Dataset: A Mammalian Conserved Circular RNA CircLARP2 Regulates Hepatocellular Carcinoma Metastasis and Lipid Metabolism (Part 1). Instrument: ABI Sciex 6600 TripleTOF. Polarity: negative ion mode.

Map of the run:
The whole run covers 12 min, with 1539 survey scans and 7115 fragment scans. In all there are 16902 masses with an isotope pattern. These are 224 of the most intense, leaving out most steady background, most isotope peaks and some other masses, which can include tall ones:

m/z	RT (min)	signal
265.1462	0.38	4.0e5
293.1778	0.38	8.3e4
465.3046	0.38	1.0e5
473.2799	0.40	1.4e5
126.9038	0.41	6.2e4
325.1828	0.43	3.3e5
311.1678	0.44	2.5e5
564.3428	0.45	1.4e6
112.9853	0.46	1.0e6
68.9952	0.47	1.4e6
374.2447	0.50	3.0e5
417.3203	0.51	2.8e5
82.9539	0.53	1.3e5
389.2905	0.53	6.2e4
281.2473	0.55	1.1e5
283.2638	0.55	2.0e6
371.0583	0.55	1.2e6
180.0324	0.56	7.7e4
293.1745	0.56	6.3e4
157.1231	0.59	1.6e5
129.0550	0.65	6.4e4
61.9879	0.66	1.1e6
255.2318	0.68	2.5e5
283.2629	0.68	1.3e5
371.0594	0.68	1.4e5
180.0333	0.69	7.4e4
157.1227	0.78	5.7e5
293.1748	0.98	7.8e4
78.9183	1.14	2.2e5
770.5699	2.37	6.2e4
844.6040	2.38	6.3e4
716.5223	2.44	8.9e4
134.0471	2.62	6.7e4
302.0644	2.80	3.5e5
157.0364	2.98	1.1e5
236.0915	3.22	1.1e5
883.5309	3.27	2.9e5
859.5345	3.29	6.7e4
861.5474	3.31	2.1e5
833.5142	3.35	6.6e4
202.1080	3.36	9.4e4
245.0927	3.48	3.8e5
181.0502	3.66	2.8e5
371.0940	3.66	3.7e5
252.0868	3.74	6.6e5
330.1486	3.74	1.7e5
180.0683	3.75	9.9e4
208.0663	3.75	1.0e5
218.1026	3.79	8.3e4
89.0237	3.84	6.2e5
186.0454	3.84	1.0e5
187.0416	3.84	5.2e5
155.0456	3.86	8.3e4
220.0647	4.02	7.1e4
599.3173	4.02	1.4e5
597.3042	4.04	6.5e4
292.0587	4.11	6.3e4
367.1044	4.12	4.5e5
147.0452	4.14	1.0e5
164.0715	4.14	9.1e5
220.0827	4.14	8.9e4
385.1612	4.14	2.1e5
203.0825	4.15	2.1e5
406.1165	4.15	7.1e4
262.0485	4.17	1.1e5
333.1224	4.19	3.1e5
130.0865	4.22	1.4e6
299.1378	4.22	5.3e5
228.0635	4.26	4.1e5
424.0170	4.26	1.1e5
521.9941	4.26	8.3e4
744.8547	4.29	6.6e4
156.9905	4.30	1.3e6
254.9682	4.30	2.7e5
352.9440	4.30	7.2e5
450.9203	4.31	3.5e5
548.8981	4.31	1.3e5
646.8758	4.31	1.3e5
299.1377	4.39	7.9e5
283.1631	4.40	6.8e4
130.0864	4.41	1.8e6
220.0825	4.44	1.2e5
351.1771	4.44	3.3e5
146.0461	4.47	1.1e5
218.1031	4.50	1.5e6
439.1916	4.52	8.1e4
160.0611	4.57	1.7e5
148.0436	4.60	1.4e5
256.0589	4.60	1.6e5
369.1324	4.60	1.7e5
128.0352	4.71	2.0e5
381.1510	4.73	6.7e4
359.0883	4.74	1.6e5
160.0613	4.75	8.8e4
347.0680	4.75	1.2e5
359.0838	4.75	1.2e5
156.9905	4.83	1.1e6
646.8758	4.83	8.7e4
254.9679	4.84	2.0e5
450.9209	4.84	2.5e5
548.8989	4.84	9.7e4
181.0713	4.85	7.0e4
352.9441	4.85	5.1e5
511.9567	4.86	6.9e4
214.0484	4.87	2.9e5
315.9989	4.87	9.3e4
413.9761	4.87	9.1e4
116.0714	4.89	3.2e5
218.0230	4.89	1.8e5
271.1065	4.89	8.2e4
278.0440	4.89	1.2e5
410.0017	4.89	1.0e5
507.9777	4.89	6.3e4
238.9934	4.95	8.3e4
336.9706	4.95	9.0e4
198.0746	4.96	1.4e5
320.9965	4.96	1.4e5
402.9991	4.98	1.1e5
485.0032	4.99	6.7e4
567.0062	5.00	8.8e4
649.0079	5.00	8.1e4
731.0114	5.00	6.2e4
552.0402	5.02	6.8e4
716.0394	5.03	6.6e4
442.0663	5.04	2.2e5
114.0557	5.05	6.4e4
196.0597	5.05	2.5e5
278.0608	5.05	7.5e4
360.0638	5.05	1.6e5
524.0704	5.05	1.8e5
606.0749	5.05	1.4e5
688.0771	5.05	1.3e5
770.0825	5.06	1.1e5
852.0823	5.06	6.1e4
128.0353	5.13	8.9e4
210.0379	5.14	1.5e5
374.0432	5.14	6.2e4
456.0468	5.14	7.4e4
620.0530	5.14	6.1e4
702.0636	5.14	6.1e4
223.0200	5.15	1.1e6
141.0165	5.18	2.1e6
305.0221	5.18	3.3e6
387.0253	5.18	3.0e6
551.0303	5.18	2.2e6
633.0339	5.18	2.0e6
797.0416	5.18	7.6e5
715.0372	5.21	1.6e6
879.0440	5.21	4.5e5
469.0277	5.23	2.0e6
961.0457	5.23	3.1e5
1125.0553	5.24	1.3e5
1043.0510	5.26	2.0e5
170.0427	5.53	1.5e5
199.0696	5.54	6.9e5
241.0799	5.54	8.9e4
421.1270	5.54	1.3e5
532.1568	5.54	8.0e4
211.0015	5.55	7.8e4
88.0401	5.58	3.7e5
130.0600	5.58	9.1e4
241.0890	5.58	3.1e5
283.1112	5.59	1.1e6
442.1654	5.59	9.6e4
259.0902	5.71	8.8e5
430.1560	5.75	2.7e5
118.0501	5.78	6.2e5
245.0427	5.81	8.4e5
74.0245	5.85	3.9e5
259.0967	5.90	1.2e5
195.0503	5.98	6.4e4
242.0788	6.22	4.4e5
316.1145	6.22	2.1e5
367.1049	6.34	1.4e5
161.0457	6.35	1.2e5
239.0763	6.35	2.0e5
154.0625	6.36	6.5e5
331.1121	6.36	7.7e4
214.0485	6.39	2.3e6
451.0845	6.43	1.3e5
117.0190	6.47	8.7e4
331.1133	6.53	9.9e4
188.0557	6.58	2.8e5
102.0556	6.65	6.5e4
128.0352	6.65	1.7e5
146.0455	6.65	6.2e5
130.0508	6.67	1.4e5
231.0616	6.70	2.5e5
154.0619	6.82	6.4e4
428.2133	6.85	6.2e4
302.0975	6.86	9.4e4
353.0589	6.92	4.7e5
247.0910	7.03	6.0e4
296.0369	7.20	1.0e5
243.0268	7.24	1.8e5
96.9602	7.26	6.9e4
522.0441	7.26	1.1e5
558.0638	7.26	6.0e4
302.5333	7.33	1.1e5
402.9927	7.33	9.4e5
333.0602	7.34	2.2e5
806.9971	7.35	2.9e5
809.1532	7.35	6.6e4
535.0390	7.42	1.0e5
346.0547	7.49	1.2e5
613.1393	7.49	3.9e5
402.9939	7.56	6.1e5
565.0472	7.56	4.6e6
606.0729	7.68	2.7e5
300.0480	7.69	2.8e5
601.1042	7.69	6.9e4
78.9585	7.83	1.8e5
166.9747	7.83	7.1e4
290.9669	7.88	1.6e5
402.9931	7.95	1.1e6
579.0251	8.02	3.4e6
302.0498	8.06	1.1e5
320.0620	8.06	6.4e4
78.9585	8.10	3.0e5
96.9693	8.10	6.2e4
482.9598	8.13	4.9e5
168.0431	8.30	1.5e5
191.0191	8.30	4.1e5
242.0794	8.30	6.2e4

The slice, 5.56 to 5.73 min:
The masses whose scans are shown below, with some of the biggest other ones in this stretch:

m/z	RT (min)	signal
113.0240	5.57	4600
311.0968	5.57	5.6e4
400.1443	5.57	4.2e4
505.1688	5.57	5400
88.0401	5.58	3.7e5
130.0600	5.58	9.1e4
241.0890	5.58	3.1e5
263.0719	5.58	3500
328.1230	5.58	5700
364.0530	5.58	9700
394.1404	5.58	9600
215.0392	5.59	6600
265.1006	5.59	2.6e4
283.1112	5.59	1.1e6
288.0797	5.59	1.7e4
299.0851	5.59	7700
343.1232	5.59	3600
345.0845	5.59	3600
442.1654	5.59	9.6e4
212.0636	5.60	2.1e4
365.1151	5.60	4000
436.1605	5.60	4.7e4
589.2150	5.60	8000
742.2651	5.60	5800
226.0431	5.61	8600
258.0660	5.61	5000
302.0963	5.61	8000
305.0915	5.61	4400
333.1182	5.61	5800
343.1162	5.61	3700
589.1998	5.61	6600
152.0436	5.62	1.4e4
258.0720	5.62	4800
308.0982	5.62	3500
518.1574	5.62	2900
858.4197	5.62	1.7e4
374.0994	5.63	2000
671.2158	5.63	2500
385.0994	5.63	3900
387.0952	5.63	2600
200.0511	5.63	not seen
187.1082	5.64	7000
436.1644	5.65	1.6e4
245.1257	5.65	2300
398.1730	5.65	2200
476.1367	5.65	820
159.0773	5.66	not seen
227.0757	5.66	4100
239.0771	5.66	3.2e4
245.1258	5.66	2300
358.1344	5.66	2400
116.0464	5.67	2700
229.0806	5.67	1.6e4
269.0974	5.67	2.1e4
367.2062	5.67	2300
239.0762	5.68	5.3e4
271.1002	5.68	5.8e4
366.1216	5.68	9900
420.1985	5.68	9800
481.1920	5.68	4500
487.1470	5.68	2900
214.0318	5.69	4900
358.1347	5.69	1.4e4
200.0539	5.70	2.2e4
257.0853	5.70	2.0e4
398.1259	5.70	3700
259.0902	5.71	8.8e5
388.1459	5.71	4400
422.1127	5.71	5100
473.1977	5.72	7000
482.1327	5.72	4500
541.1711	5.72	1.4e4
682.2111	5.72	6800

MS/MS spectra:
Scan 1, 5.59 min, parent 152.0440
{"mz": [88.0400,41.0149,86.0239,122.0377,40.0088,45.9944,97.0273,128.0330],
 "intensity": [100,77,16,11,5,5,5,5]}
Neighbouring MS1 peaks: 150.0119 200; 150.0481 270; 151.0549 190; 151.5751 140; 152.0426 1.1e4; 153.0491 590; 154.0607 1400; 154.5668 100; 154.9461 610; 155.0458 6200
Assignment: By mass alone: 88.0400 C3H6NO2-, 86.0239 C3H4NO2-.

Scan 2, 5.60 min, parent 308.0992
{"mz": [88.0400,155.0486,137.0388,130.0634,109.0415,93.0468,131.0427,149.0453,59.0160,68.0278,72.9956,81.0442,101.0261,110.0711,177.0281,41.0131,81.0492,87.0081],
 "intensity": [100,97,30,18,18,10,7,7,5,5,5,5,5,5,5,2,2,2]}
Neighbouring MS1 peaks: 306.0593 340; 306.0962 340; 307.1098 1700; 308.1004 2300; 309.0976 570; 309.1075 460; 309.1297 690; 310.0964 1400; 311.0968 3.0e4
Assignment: By mass alone: 88.0400 C3H6NO2-.

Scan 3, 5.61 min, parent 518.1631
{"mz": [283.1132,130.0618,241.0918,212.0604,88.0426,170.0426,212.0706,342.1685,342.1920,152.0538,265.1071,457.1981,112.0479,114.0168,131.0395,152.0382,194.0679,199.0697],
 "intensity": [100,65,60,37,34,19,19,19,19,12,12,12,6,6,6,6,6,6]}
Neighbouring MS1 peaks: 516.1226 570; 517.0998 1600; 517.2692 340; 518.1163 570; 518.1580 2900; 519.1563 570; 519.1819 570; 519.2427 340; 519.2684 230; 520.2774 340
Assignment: Unknown.

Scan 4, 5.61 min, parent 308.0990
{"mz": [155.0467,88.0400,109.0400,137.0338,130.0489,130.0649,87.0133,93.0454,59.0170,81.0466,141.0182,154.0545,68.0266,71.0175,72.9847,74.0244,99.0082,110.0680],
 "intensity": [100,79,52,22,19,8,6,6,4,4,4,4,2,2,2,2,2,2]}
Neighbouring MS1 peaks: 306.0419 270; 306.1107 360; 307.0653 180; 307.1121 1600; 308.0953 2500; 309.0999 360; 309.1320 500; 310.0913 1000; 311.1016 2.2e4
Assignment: By mass alone: 88.0400 C3H6NO2-.

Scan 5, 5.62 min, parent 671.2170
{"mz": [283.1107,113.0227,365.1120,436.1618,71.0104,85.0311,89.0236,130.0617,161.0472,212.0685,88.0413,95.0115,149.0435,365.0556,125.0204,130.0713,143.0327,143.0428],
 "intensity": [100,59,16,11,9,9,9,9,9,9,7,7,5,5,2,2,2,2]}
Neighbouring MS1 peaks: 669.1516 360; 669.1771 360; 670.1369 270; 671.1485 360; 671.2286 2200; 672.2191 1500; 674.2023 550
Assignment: By mass alone: 89.0236 C3H5O3-, 88.0413 C3H6NO2-.

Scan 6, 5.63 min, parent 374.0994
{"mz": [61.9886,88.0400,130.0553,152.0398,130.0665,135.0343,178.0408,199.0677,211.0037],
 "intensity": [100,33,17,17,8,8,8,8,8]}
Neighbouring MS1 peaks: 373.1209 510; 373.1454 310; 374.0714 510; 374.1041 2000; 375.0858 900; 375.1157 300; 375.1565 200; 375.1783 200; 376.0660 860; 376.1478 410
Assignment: Formula candidates: C15H18F2N3O4S- 0.57. Under C15H18F2N3O4S-: fragments: 152.0398 C4H10NO3S-, 88.0400 C3H6NO2-.

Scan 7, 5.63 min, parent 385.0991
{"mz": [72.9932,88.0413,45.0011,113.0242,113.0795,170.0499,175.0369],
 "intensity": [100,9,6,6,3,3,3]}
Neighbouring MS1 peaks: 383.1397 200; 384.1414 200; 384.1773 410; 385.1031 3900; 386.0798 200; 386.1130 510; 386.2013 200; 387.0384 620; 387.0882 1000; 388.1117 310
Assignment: By mass alone: 113.0242 C5H5O3-, 88.0413 C3H6NO2-, 72.9932 C2HO3-.

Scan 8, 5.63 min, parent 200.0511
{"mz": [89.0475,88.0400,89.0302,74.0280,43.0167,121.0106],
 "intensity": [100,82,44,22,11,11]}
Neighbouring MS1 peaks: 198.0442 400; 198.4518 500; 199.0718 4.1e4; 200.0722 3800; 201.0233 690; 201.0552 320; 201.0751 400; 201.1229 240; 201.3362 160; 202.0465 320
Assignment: By mass alone: 88.0400 C3H6NO2-. Formula candidates: C7H10N3O2S- 0.15.

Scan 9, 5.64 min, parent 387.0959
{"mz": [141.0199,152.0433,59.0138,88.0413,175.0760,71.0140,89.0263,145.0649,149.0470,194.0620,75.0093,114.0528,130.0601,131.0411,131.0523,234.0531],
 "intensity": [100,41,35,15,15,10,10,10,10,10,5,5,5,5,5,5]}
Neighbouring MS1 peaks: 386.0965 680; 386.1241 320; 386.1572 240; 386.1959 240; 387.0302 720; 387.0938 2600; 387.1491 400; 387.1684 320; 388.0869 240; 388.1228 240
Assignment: By mass alone: 88.0413 C3H6NO2-, 71.0140 C3H3O2-, 59.0138 C2H3O2-.

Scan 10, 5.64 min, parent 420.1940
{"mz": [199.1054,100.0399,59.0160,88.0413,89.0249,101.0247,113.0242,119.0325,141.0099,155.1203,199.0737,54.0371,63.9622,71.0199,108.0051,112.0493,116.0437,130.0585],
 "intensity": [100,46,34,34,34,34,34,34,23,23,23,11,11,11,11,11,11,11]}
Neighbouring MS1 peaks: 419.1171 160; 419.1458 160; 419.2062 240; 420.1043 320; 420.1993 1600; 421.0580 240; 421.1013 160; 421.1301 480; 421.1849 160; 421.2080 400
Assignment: By mass alone: 155.1203 C8H15N2O-, 113.0242 C5H5O3-, 101.0247 C4H5O3-, 89.0249 C3H5O3-, 88.0413 C3H6NO2-.

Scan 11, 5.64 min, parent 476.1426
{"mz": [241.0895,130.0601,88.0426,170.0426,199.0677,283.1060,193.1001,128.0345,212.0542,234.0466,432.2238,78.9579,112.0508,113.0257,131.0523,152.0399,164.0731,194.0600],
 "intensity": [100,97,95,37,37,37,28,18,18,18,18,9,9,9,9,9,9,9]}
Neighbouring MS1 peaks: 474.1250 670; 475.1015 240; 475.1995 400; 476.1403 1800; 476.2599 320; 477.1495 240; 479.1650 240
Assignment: By mass alone: 113.0257 C5H5O3-, 112.0508 C4H6N3O-.

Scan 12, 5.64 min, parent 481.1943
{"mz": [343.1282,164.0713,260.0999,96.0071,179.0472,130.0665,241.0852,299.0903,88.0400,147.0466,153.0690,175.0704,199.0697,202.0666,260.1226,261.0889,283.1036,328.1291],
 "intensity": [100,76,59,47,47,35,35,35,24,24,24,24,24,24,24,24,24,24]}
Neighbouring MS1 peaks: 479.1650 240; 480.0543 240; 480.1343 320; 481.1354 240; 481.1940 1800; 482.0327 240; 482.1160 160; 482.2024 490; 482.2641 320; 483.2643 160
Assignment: By mass alone: 130.0665 C9H8N-, 88.0400 C3H6NO2-.

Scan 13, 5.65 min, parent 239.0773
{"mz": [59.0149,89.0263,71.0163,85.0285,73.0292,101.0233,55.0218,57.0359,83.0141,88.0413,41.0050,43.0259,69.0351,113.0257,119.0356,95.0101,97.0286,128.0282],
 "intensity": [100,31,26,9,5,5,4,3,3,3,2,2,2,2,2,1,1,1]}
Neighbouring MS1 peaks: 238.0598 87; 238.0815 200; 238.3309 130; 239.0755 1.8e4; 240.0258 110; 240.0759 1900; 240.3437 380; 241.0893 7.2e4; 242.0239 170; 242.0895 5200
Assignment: The ion is C8H15O8-. Estimated probability 0.99.
Structure candidates for C8H16O8 [M-H]-, most likely first:
  2-(2,2-dihydroxyethoxy)-6-(hydroxymethyl)oxane-3,4,5-triol, OCC1OC(OCC(O)O)C(O)C(O)C1O 0.11
  glycero-galacto-Octulose, OCC(O)C1OC(O)(CO)C(O)C(O)C1O 0.06
  2-(1,2-dihydroxyethoxy)-6-(hydroxymethyl)oxane-3,4,5-triol, OCC(O)OC1OC(CO)C(O)C(O)C1O 0.05
  6-(1,2,3-trihydroxypropyl)oxane-2,3,4,5-tetrol, OCC(O)C(O)C1OC(O)C(O)C(O)C1O 0.04
  something else 0.74
Assigned peaks:
  m/z 59.0149 C2H3O2-
  m/z 73.0292 C3H5O2-
  m/z 85.0285 C4H5O2-
  m/z 101.0233 C4H5O3-

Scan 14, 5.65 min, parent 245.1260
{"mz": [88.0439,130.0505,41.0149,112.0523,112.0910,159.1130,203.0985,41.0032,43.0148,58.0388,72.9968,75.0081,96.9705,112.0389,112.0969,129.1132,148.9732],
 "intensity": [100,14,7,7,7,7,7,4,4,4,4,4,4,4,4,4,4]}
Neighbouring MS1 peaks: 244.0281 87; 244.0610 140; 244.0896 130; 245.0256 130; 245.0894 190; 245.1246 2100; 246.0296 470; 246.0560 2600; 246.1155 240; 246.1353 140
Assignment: Ion formula probably C9H17N4O4-. A better scan would help confirm this. Much of the strong signal is not assigned to this ion.

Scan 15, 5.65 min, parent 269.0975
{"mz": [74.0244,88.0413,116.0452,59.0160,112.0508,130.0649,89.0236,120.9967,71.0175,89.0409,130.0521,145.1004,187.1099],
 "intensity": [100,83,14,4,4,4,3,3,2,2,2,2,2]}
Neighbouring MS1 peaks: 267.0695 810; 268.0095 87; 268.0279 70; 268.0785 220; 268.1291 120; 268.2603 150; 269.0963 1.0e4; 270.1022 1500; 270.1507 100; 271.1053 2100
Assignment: By mass alone: 88.0413 C3H6NO2-, 74.0244 C2H4NO2-. Formula candidates: C12H17N2O3S- 0.18.

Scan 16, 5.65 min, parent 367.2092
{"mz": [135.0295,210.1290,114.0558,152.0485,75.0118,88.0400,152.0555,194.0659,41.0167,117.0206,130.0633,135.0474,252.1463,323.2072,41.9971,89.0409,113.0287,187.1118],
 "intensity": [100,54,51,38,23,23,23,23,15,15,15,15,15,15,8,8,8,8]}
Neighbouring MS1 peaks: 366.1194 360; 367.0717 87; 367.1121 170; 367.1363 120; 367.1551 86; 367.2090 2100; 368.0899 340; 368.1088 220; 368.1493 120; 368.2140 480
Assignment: Likely formula C16H28N6O4 ([M-H]-, ion C16H27N6O4-). Estimated probability 0.73.
Structure candidates for C16H28N6O4 [M-H]-, most likely first:
  H-arg-pro-pro-oh sulfate salt, NC(N)=NCCCC(N)C(=O)N1CCCC1C(=O)N1CCCC1C(=O)O 0.40
  Pro-Arg-Pro, N=C(N)NCCCC(NC(=O)C1CCCN1)C(=O)N1CCCC1C(=O)O 0.11
  something else 0.49
Assigned peaks:
  m/z 88.0400 C3H6NO2-
  m/z 114.0558 C5H8NO2-
  m/z 252.1463 C11H18N5O2-

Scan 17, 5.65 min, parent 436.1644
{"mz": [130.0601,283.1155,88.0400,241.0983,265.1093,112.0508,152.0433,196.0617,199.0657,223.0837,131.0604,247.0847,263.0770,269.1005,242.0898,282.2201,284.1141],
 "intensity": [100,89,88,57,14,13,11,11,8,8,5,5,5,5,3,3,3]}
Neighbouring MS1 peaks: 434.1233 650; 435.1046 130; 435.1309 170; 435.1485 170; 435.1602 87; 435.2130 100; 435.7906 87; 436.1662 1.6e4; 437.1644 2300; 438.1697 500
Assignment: By mass alone: 112.0508 C4H6N3O-, 88.0400 C3H6NO2-.

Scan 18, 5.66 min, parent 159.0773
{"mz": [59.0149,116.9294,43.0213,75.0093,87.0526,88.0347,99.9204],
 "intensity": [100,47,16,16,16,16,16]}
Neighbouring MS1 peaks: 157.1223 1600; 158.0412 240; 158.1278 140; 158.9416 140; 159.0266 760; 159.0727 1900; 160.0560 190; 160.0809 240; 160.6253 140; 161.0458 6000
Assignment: Ion formula probably C6H11N2O3-. Estimated probability 0.51.
Assigned peaks:
  m/z 59.0149 C2H3O2-
  m/z 75.0093 C2H3O3- (C4H8N2 lost)

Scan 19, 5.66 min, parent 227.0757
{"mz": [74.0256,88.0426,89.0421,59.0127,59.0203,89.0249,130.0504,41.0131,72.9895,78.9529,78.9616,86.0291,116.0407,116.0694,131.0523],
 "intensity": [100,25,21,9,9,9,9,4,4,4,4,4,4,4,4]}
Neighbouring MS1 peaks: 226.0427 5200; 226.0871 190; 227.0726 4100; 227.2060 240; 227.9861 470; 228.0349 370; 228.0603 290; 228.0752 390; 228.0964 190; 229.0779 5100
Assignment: Ion formula probably C7H15O8-. Another ion of the same compound would help confirm this. Much of the strong signal is not assigned to this ion.

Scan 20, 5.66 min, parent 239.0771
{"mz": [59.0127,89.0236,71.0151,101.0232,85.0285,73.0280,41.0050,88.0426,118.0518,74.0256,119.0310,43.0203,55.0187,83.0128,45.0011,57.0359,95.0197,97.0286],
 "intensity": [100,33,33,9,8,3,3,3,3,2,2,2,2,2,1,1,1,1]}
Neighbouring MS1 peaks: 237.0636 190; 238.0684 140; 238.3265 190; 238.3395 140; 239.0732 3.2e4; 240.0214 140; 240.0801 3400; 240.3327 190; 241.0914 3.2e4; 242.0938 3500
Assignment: The ion is C8H15O8-. Estimated probability 0.99.
Structure candidates for C8H16O8 [M-H]-, most likely first:
  2-(2,2-dihydroxyethoxy)-6-(hydroxymethyl)oxane-3,4,5-triol, OCC1OC(OCC(O)O)C(O)C(O)C1O 0.11
  glycero-galacto-Octulose, OCC(O)C1OC(O)(CO)C(O)C(O)C1O 0.06
  2-(1,2-dihydroxyethoxy)-6-(hydroxymethyl)oxane-3,4,5-triol, OCC(O)OC1OC(CO)C(O)C(O)C1O 0.05
  6-(1,2,3-trihydroxypropyl)oxane-2,3,4,5-tetrol, OCC(O)C(O)C1OC(O)C(O)C(O)C1O 0.04
  something else 0.74
Assigned peaks:
  m/z 59.0127 C2H3O2-
  m/z 71.0151 C3H3O2-
  m/z 85.0285 C4H5O2-
  m/z 89.0236 C3H5O3-
  m/z 101.0232 C4H5O3-

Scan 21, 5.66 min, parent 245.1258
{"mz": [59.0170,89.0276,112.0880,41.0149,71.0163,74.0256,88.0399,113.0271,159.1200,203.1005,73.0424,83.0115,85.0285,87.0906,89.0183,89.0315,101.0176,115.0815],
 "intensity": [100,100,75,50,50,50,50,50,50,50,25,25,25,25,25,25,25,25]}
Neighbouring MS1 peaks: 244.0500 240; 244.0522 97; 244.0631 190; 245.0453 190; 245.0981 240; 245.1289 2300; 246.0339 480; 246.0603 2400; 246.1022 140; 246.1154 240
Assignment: Ion formula probably C9H17N4O4-. A better scan would help confirm this.

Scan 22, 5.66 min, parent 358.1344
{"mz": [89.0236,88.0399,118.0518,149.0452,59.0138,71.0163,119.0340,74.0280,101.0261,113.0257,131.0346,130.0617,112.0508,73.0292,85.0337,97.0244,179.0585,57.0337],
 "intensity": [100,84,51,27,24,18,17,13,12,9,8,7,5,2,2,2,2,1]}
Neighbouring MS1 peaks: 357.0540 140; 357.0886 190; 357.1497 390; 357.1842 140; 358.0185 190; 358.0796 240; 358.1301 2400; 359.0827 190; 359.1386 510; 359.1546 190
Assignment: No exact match. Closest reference: Trehalose, OCC1OC(OC2OC(CO)C(O)C(O)C2O)C(O)C(O)C1O ([M-H]- 341.1089), shifted by +17.0265 (+H3N). (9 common, 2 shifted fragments) That gives C12H24NO11-. Likely change: ammonia added, most simply the ammonium adduct of the same compound. The formula is firmer than the structure.
Assigned peaks:
  m/z 57.0337 C3H5O-
  m/z 59.0138 C2H3O2-
  m/z 73.0292 C3H5O2-
  m/z 88.0399 C3H6NO2-
  m/z 89.0236 C3H5O3-
  m/z 113.0257 C5H5O3-
  m/z 118.0518 C4H8NO3-
  m/z 119.0340 C4H7O4-
  m/z 131.0346 C5H7O4-
  m/z 149.0452 C5H9O5-

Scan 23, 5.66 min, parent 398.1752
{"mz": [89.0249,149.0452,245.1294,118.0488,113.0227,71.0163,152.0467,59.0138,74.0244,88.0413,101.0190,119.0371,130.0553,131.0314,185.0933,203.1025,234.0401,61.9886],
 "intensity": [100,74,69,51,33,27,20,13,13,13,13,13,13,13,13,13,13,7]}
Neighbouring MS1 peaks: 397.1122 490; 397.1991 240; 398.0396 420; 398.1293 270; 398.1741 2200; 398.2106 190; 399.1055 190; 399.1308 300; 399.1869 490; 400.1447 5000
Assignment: By mass alone: 89.0249 C3H5O3-, 88.0413 C3H6NO2-, 74.0244 C2H4NO2-, 59.0138 C2H3O2-.

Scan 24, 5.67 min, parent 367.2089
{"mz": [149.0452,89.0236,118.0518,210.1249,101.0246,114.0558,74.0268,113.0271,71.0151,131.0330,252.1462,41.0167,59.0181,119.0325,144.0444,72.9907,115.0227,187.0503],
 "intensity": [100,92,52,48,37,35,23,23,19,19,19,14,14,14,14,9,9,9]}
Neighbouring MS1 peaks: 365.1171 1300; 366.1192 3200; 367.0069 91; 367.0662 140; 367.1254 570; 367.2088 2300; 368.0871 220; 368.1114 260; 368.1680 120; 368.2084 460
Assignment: Likely formula C16H28N6O4 ([M-H]-, ion C16H27N6O4-). A better scan would help confirm this. Estimated probability 0.75.
Structure candidates for C16H28N6O4 [M-H]-, most likely first:
  H-arg-pro-pro-oh sulfate salt, NC(N)=NCCCC(N)C(=O)N1CCCC1C(=O)N1CCCC1C(=O)O 0.29
  Pro-Arg-Pro, N=C(N)NCCCC(NC(=O)C1CCCN1)C(=O)N1CCCC1C(=O)O 0.08
  something else 0.63
Assigned peaks:
  m/z 71.0151 C3H3O2-
  m/z 89.0236 C3H5O3-
  m/z 101.0246 C4H5O3-
  m/z 114.0558 C5H8NO2-
  m/z 118.0518 C4H8NO3-
  m/z 187.0503 C10H7N2O2-
  m/z 210.1249 C10H16N3O2-
  m/z 252.1462 C11H18N5O2-

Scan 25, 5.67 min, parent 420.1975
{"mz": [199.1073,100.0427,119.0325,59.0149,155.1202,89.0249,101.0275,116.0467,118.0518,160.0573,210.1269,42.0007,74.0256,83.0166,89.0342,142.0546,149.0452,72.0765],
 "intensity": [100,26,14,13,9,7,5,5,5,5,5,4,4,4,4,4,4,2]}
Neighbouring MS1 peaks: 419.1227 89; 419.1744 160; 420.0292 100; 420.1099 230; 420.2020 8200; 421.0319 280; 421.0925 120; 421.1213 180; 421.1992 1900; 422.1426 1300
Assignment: Ion formula probably C17H30N3O9-. Estimated probability 0.63.
Structure candidates for C17H31N3O9 [M-H]-, most likely first:
  CC(=O)NC1C(OC(C)C(NC(=O)C(N)C(C)C)C(=O)O)OC(CO)C(O)C1O (in silico) 0.06
  CC(=O)NC1C(OC(C)C(N)C(=O)NC(C(=O)O)C(C)C)OC(CO)C(O)C1O (in silico) 0.04
  something else 0.90
Assigned peaks:
  m/z 59.0149 C2H3O2-
  m/z 89.0249 C3H5O3-
  m/z 116.0467 C3H6N3O2-
  m/z 118.0518 C4H8NO3-
  m/z 155.1202 C8H15N2O-
  m/z 199.1073 C9H15N2O3-

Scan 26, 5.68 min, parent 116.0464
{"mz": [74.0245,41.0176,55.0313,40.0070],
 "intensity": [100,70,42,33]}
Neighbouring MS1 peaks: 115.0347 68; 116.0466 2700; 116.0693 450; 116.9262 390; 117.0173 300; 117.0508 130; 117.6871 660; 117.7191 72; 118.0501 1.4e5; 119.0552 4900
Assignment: The ion is C3H6N3O2-. Estimated probability 1.00. Likely class: Carboxylic acids and derivatives.
Assigned peaks:
  m/z 55.0313 C2H3N2- (CH3NO2 lost)
  m/z 74.0245 C2H4NO2- (CH2N2 lost)

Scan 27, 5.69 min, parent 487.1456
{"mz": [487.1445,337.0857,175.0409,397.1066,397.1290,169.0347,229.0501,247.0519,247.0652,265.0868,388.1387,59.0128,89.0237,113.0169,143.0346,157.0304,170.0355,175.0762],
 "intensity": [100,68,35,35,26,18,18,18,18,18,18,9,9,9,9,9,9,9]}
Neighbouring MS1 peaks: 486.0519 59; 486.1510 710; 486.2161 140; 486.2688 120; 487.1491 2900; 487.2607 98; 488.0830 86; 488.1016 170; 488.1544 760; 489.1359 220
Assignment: Ion formula probably C21H27O13-. A better scan would help confirm this.

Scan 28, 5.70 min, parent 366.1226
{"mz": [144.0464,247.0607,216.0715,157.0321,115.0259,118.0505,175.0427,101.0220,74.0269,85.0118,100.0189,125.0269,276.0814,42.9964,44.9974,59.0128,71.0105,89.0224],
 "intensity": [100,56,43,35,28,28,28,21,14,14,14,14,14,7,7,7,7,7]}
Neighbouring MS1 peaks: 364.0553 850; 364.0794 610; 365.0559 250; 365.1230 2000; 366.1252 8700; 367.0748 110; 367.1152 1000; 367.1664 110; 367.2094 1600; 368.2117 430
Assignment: By mass alone: 118.0505 C4H8NO3-, 59.0128 C2H3O2-.

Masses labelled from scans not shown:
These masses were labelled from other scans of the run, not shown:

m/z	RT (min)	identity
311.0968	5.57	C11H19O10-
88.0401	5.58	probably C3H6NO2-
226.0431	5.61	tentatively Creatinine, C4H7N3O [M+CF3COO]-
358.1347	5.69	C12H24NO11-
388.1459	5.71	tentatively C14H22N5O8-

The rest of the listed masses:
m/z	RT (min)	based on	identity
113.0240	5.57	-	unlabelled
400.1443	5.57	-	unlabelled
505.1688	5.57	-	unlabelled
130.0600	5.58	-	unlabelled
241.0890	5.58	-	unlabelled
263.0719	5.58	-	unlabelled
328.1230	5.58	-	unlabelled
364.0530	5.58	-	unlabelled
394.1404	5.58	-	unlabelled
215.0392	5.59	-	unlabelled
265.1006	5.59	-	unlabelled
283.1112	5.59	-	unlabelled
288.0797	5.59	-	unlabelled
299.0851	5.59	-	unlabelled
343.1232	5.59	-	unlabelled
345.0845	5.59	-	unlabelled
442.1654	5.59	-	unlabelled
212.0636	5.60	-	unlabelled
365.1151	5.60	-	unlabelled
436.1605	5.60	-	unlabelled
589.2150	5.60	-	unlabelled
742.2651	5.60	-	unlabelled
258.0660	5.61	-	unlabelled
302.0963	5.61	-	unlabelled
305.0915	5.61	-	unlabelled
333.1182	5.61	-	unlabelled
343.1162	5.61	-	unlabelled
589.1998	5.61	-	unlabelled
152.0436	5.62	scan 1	unlabelled
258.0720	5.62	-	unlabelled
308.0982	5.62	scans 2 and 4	unlabelled
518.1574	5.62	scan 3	unlabelled
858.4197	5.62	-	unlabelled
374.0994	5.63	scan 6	unlabelled
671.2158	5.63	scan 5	unlabelled
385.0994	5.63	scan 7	unlabelled
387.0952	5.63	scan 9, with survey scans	probably an isotope peak of 385.0994
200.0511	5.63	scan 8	unlabelled
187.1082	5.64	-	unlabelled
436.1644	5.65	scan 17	unlabelled
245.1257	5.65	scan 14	tentatively C9H17N4O4- (the spectrum may be mixed)
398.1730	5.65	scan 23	unlabelled
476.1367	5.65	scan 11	unlabelled
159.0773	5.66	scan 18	tentatively C6H11N2O3- (not in the survey scan, so doubtful)
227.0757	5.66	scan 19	tentatively C7H15O8- (the spectrum may be mixed)
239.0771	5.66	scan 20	C8H15O8-
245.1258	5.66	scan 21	tentatively C9H17N4O4-
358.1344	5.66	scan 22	C12H24NO11-
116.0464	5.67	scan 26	C3H6N3O2-
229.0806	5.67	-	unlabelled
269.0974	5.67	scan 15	unlabelled
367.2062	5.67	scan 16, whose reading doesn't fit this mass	unlabelled
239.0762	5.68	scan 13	C8H15O8-
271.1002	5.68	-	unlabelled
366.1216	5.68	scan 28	unlabelled
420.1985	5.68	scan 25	tentatively C17H30N3O9-
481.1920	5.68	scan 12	unlabelled
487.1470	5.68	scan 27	tentatively C21H27O13-
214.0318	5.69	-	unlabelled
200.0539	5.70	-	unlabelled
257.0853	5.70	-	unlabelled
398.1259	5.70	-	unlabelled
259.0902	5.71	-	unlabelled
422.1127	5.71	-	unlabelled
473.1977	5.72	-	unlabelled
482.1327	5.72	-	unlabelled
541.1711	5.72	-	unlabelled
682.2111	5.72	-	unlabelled